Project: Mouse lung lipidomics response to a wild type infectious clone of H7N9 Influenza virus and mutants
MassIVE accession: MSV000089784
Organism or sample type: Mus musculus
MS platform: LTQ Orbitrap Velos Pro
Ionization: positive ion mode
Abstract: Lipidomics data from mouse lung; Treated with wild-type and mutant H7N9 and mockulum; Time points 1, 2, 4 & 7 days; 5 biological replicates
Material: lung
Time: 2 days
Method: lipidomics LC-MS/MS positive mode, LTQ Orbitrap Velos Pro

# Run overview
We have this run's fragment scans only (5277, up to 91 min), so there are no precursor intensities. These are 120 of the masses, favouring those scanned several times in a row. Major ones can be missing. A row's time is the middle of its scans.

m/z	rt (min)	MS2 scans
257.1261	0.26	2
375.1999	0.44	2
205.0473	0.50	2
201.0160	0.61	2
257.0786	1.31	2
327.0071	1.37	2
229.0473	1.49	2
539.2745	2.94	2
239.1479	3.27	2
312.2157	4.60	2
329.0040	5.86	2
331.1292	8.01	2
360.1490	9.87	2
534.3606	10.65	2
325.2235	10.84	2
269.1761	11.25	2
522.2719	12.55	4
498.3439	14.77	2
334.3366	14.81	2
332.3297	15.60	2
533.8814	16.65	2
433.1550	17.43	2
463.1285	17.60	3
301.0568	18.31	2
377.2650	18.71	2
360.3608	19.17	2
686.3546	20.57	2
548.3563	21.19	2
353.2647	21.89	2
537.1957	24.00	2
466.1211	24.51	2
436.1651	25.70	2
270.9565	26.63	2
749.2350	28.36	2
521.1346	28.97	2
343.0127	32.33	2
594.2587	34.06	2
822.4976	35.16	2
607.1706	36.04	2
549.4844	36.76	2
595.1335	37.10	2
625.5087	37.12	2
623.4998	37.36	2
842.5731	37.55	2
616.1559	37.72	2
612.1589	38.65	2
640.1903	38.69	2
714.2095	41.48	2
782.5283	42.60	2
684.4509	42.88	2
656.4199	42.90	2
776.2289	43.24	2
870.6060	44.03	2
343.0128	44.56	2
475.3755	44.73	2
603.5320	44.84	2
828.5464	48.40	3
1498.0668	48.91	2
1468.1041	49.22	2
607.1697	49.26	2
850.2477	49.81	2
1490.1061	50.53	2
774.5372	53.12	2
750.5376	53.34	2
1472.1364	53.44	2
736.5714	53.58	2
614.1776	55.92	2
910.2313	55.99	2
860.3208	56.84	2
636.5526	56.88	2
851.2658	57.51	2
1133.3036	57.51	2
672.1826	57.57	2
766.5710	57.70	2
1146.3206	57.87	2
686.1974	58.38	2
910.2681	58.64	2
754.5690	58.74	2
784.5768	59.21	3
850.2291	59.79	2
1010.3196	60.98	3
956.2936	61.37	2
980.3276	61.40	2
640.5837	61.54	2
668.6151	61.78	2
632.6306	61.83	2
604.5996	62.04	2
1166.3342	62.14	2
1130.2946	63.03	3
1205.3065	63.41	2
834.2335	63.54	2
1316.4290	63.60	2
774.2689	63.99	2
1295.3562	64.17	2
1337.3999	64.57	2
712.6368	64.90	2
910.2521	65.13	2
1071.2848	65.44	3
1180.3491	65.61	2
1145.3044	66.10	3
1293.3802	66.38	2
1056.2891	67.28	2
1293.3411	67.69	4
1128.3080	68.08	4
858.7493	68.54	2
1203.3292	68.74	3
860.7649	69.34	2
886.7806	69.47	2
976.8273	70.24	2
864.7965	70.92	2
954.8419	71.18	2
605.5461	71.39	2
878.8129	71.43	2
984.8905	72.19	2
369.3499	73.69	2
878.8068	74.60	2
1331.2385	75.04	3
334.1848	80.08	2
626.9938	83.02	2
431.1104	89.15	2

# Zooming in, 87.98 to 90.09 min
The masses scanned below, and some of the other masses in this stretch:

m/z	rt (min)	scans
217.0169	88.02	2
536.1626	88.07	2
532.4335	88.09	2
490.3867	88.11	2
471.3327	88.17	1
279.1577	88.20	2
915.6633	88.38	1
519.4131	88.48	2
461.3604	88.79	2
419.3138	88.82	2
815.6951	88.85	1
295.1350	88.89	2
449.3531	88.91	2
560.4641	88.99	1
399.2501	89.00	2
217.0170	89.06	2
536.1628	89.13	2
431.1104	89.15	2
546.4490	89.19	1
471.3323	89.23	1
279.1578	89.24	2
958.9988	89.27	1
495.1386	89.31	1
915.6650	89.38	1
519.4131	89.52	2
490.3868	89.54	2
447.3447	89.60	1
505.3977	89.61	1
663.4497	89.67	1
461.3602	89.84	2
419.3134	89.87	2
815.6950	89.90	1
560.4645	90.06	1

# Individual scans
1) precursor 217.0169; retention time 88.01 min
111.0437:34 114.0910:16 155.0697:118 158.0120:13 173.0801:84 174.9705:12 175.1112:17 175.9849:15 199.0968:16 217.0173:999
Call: Mass differences fit C3H6 to 174.9705. Formula: undetermined. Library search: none.

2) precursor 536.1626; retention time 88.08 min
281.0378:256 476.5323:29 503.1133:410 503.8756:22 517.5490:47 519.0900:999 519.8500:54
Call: Likely siloxane background ion. A better scan would help confirm this.

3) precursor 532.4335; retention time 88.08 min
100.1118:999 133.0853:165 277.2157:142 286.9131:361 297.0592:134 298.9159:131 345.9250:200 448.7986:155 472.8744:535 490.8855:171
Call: Low-mass fragments fit 100.1118 C6H14N+. Formula: undetermined. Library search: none.

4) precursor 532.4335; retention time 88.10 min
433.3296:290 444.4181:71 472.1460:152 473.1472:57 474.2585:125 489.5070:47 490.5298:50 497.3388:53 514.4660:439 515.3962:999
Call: Best ion formula, uncertain: C33H58NO4+.

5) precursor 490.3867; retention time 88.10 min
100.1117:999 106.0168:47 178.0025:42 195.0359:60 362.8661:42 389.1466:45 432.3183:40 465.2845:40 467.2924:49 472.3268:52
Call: Best ion formula, uncertain: C30H52NO4+. A better scan would help confirm this.
Annotated peaks: m/z 100.1117 C6H14N+

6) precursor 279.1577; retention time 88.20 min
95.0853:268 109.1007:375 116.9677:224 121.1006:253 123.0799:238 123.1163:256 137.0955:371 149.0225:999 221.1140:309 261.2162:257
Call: C16H23O4+; most likely C16H22O4 as [M+H]+. No structure assigned.
Annotated peaks: m/z 149.0225 C8H5O3+; m/z 137.0955 C9H13O+; m/z 123.1163 C9H15+; m/z 123.0799 C8H11O+; m/z 121.1006 C9H13+; m/z 109.1007 C8H13+; m/z 95.0853 C7H11+
Ranked candidates for C16H22O4 [M+H]+: Dibutyl phthalate, CCCCOC(=O)c1ccccc1C(=O)OCCCC: 12%; other: 88%

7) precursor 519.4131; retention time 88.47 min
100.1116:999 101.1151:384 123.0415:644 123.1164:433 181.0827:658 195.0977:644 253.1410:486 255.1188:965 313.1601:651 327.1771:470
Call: Low-mass fragments fit 123.1164 C9H15+, 100.1116 C6H14N+. Formula: undetermined. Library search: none.

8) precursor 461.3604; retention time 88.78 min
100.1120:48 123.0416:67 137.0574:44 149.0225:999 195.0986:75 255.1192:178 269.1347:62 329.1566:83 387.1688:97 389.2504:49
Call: C29H49O4+; most likely C29H48O4 as [M+H]+. No structure assigned. Likely class: Benzene and substituted derivatives. A better scan would help confirm this.
Annotated peaks: m/z 149.0225 C8H5O3+
Ranked candidates for C29H48O4 [M+H]+: 1-O-decyl 2-O-undecyl benzene-1,2-dicarboxylate, CCCCCCCCCCCOC(=O)c1ccccc1C(=O)OCCCCCCCCCC: 13%; 2-henicosoxycarbonylbenzoic acid, CCCCCCCCCCCCCCCCCCCCCOC(=O)c1ccccc1C(=O)O: 8%; other: 79%

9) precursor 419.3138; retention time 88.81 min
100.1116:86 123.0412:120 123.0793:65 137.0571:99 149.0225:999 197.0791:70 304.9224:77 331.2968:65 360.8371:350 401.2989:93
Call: Tentatively Diisononyl phthalate, CC(C)CCCCCCOC(=O)c1ccccc1C(=O)OCCCCCCC(C)C or a related isomer (C26H42O4, [M+H]+).
Annotated peaks: m/z 331.2968 C23H39O+ loss of C3H4O3; m/z 197.0791 C10H13O4+; m/z 149.0225 C8H5O3+; m/z 123.0793 C8H11O+

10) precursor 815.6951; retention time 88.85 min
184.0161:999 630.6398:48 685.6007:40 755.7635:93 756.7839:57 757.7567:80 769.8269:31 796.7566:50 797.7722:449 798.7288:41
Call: Best ion formula, uncertain: C47H96N2O6P+.
Annotated peaks: m/z 184.0161 C7H7NO3P+

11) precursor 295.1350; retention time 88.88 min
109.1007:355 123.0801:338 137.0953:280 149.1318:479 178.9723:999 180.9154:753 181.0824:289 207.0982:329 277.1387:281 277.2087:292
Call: Low-mass fragments fit 149.1318 C11H17+, 109.1007 C8H13+. Formula: undetermined. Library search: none.

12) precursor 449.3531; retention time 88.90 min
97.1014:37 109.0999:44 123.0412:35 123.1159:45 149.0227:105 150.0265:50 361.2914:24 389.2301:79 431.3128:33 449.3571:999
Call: Low-mass fragments fit 123.1159 C9H15+, 109.0999 C8H13+, 97.1014 C7H13+. Formula: undetermined. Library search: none.

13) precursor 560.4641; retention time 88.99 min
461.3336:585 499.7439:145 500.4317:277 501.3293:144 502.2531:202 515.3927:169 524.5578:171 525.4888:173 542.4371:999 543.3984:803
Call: Best ion formula, uncertain: C35H62NO4+. A better scan would help confirm this. Much of the strong signal is not assigned to this ion.

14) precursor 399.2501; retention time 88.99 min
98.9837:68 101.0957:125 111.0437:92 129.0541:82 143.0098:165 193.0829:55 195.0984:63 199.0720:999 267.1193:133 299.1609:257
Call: Likely Tri(butoxyethyl)phosphate, CCCCOCCOP(=O)(OCCOCCCC)OCCOCCCC or a close isomer (C18H39O7P, [M+H]+). Likely class: Organic phosphoric acids and derivatives.
Annotated peaks: m/z 299.1609 C12H28O6P+; m/z 199.0720 C6H16O5P+; m/z 143.0098 C2H8O5P+; m/z 129.0541 C6H9O3+; m/z 111.0437 C6H7O2+; m/z 101.0957 C6H13O+; m/z 98.9837 H4O4P+
Ranked candidates for C18H39O7P [M+H]+: Tri(butoxyethyl)phosphate, CCCCOCCOP(=O)(OCCOCCCC)OCCOCCCC: 44%; other: 56%

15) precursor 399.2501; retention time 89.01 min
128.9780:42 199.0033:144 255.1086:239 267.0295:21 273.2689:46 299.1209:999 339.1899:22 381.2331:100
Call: Ion formula C18H40O7P+; adduct and structure open. A better scan would help confirm this. Much of the strong signal is not assigned to this ion.

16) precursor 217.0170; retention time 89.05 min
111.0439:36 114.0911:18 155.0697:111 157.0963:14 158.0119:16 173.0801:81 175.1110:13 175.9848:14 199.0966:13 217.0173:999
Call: Low-mass fragments fit 111.0439 C6H7O2+. Formula: undetermined. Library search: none.

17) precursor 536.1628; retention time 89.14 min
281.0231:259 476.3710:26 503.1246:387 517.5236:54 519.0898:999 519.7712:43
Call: Likely siloxane background ion. A better scan would help confirm this.

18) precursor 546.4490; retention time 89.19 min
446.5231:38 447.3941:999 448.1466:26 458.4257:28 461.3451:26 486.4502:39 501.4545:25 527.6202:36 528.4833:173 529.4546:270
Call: Best ion formula, uncertain: C34H60NO4+. A better scan would help confirm this.

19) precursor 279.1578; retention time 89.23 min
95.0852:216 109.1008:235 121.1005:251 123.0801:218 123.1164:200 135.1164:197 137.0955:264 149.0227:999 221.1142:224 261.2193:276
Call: C16H23O4+; most likely C16H22O4 as [M+H]+. No structure assigned.
Annotated peaks: m/z 149.0227 C8H5O3+; m/z 137.0955 C9H13O+; m/z 135.1164 C10H15+; m/z 123.1164 C9H15+; m/z 123.0801 C8H11O+; m/z 121.1005 C9H13+; m/z 109.1008 C8H13+; m/z 95.0852 C7H11+
Ranked candidates for C16H22O4 [M+H]+: Dibutyl phthalate, CCCCOC(=O)c1ccccc1C(=O)OCCCC: 20%; Diisobutyl phthalate, CC(C)COC(=O)c1ccccc1C(=O)OCC(C)C: 7%; MEHP, CCCCC(CC)COC(=O)c1ccccc1C(=O)O: 6%; Octyl hydrogen phthalate, CCCCCCCCOC(=O)c1ccccc1C(=O)O: 4%; other: 63%

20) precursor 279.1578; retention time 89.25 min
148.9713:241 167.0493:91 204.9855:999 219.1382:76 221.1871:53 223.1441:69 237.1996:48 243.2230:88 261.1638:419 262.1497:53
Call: Ion formula C16H23O4+; adduct and structure open. A better scan would help confirm this. Much of the strong signal is not assigned to this ion.

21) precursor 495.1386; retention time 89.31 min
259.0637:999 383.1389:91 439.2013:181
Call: Formula candidates: C23H28O10P+ 0.08. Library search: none.

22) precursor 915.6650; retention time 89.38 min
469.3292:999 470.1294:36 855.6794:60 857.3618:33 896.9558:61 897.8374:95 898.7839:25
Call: Best ion formula, uncertain: C56H92NaO8+. A better scan would help confirm this.

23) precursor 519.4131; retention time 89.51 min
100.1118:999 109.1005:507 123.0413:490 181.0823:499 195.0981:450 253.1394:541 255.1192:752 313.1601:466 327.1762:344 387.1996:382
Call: Low-mass fragments fit 109.1005 C8H13+, 100.1118 C6H14N+. Formula: undetermined. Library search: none.

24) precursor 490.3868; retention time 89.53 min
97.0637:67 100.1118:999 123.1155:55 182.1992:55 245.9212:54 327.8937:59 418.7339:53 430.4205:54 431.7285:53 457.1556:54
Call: Best ion formula, uncertain: C30H52NO4+. A better scan would help confirm this.
Annotated peaks: m/z 123.1155 C9H15+; m/z 100.1118 C6H14N+; m/z 97.0637 C6H9O+

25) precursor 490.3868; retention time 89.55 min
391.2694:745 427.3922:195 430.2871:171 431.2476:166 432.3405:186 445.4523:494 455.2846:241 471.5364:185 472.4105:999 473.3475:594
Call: Best ion formula, uncertain: C30H52NO4+.

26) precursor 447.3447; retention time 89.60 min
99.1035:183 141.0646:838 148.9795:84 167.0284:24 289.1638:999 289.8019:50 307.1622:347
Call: Best ion formula, uncertain: C28H47O4+. A better scan would help confirm this. Much of the strong signal is not assigned to this ion.

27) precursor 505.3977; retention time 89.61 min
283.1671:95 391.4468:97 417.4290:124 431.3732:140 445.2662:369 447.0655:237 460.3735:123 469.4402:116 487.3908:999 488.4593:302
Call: Best ion formula, uncertain: C30H53N2O4+. A better scan would help confirm this.

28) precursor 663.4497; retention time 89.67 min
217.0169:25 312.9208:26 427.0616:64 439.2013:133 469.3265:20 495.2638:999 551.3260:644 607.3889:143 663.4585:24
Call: [M+H]+ of C42H63O4P, probably Tris(2,4-di-tert-butylphenyl)phosphate, CC(C)(C)c1ccc(OP(=O)(Oc2ccc(C(C)(C)C)cc2C(C)(C)C)Oc2ccc(C(C)(C)C)cc2C(C)(C)C)c(C(C)(C)C)c1. Likely class: Organic phosphoric acids and derivatives.
Annotated peaks: m/z 663.4585 C42H64O4P+ (precursor); m/z 607.3889 C38H56O4P+ loss of C4H8; m/z 551.3260 C34H48O4P+; m/z 495.2638 C30H40O4P+; m/z 439.2013 C26H32O4P+
Ranked candidates for C42H63O4P [M+H]+: Tris(2,4-di-tert-butylphenyl)phosphate, CC(C)(C)c1ccc(OP(=O)(Oc2ccc(C(C)(C)C)cc2C(C)(C)C)Oc2ccc(C(C)(C)C)cc2C(C)(C)C)c(C(C)(C)C)c1: 80%; tris(3,5-ditert-butylphenyl) phosphate, CC(C)(C)c1cc(OP(=O)(Oc2cc(C(C)(C)C)cc(C(C)(C)C)c2)Oc2cc(C(C)(C)C)cc(C(C)(C)C)c2)cc(C(C)(C)C)c1: 4%; other: 16%

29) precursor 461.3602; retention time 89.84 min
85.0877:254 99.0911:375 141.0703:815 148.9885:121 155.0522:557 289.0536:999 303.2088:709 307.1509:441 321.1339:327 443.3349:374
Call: Best ion formula, uncertain: C29H49O4+. A better scan would help confirm this. Much of the strong signal is not assigned to this ion.

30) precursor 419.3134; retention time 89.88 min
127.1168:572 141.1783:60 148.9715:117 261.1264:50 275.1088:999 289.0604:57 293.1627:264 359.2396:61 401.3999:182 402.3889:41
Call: Ion formula C26H43O4+; adduct and structure open. A better scan would help confirm this. Much of the strong signal is not assigned to this ion.

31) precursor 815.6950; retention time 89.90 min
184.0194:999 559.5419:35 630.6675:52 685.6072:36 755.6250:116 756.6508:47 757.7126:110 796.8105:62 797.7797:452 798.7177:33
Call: Best ion formula, uncertain: C47H96N2O6P+.

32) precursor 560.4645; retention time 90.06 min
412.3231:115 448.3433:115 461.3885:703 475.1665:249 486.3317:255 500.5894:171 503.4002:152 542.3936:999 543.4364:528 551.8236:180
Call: Best ion formula, uncertain: C35H62NO4+. A better scan would help confirm this.

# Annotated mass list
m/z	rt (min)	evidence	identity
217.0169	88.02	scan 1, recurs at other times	no label (perhaps background, or a peak's tail)
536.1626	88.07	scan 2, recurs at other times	probably a siloxane background ion (perhaps background, or a peak's tail)
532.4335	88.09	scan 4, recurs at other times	tentatively C33H58NO4+ (perhaps background, or a peak's tail)
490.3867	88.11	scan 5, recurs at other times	tentatively C30H52NO4+ (perhaps background, or a peak's tail)
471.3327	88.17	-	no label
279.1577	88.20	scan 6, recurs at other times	probably C16H22O4 [M+H]+ (perhaps background, or a peak's tail)
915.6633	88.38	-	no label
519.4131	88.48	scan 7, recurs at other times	no label (perhaps background, or a peak's tail)
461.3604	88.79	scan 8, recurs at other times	probably C29H48O4 [M+H]+ (perhaps background, or a peak's tail)
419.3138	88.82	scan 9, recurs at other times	tentatively Diisononyl phthalate or an isomer, C26H42O4 [M+H]+, usually a lab contaminant (perhaps background, or a peak's tail)
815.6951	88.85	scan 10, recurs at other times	tentatively C47H96N2O6P+ (perhaps background, or a peak's tail)
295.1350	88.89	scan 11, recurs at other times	no label (perhaps background, or a peak's tail)
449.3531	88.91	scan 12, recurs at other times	no label (perhaps background, or a peak's tail)
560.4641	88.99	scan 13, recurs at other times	tentatively C35H62NO4+ (the spectrum may be mixed) (perhaps background, or a peak's tail)
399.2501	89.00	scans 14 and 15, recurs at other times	likely Tri(butoxyethyl)phosphate or an isomer, C18H39O7P [M+H]+, usually a lab contaminant (perhaps background, or a peak's tail)
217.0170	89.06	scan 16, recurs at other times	no label (perhaps background, or a peak's tail)
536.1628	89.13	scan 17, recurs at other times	probably a siloxane background ion (perhaps background, or a peak's tail)
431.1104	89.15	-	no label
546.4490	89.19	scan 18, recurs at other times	tentatively C34H60NO4+ (perhaps background, or a peak's tail)
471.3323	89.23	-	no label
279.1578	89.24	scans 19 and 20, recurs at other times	probably C16H22O4 [M+H]+ (perhaps background, or a peak's tail)
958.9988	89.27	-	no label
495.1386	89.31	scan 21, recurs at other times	no label (perhaps background, or a peak's tail)
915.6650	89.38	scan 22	tentatively C56H92NaO8+
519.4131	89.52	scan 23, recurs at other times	no label (perhaps background, or a peak's tail)
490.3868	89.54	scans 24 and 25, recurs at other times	tentatively C30H52NO4+ (perhaps background, or a peak's tail)
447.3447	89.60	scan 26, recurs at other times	tentatively C28H47O4+ (the spectrum may be mixed) (perhaps background, or a peak's tail)
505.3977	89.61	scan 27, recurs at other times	tentatively C30H53N2O4+ (perhaps background, or a peak's tail)
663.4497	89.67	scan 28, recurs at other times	likely Tris(2,4-di-tert-butylphenyl)phosphate, C42H63O4P [M+H]+, usually a lab contaminant (perhaps background, or a peak's tail)
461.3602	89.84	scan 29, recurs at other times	tentatively C29H49O4+ (the spectrum may be mixed) (perhaps background, or a peak's tail)
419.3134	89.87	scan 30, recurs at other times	probably C26H43O4+ (the spectrum may be mixed) (perhaps background, or a peak's tail)
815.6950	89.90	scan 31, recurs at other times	tentatively C47H96N2O6P+ (perhaps background, or a peak's tail)
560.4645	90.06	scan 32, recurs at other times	tentatively C35H62NO4+ (perhaps background, or a peak's tail)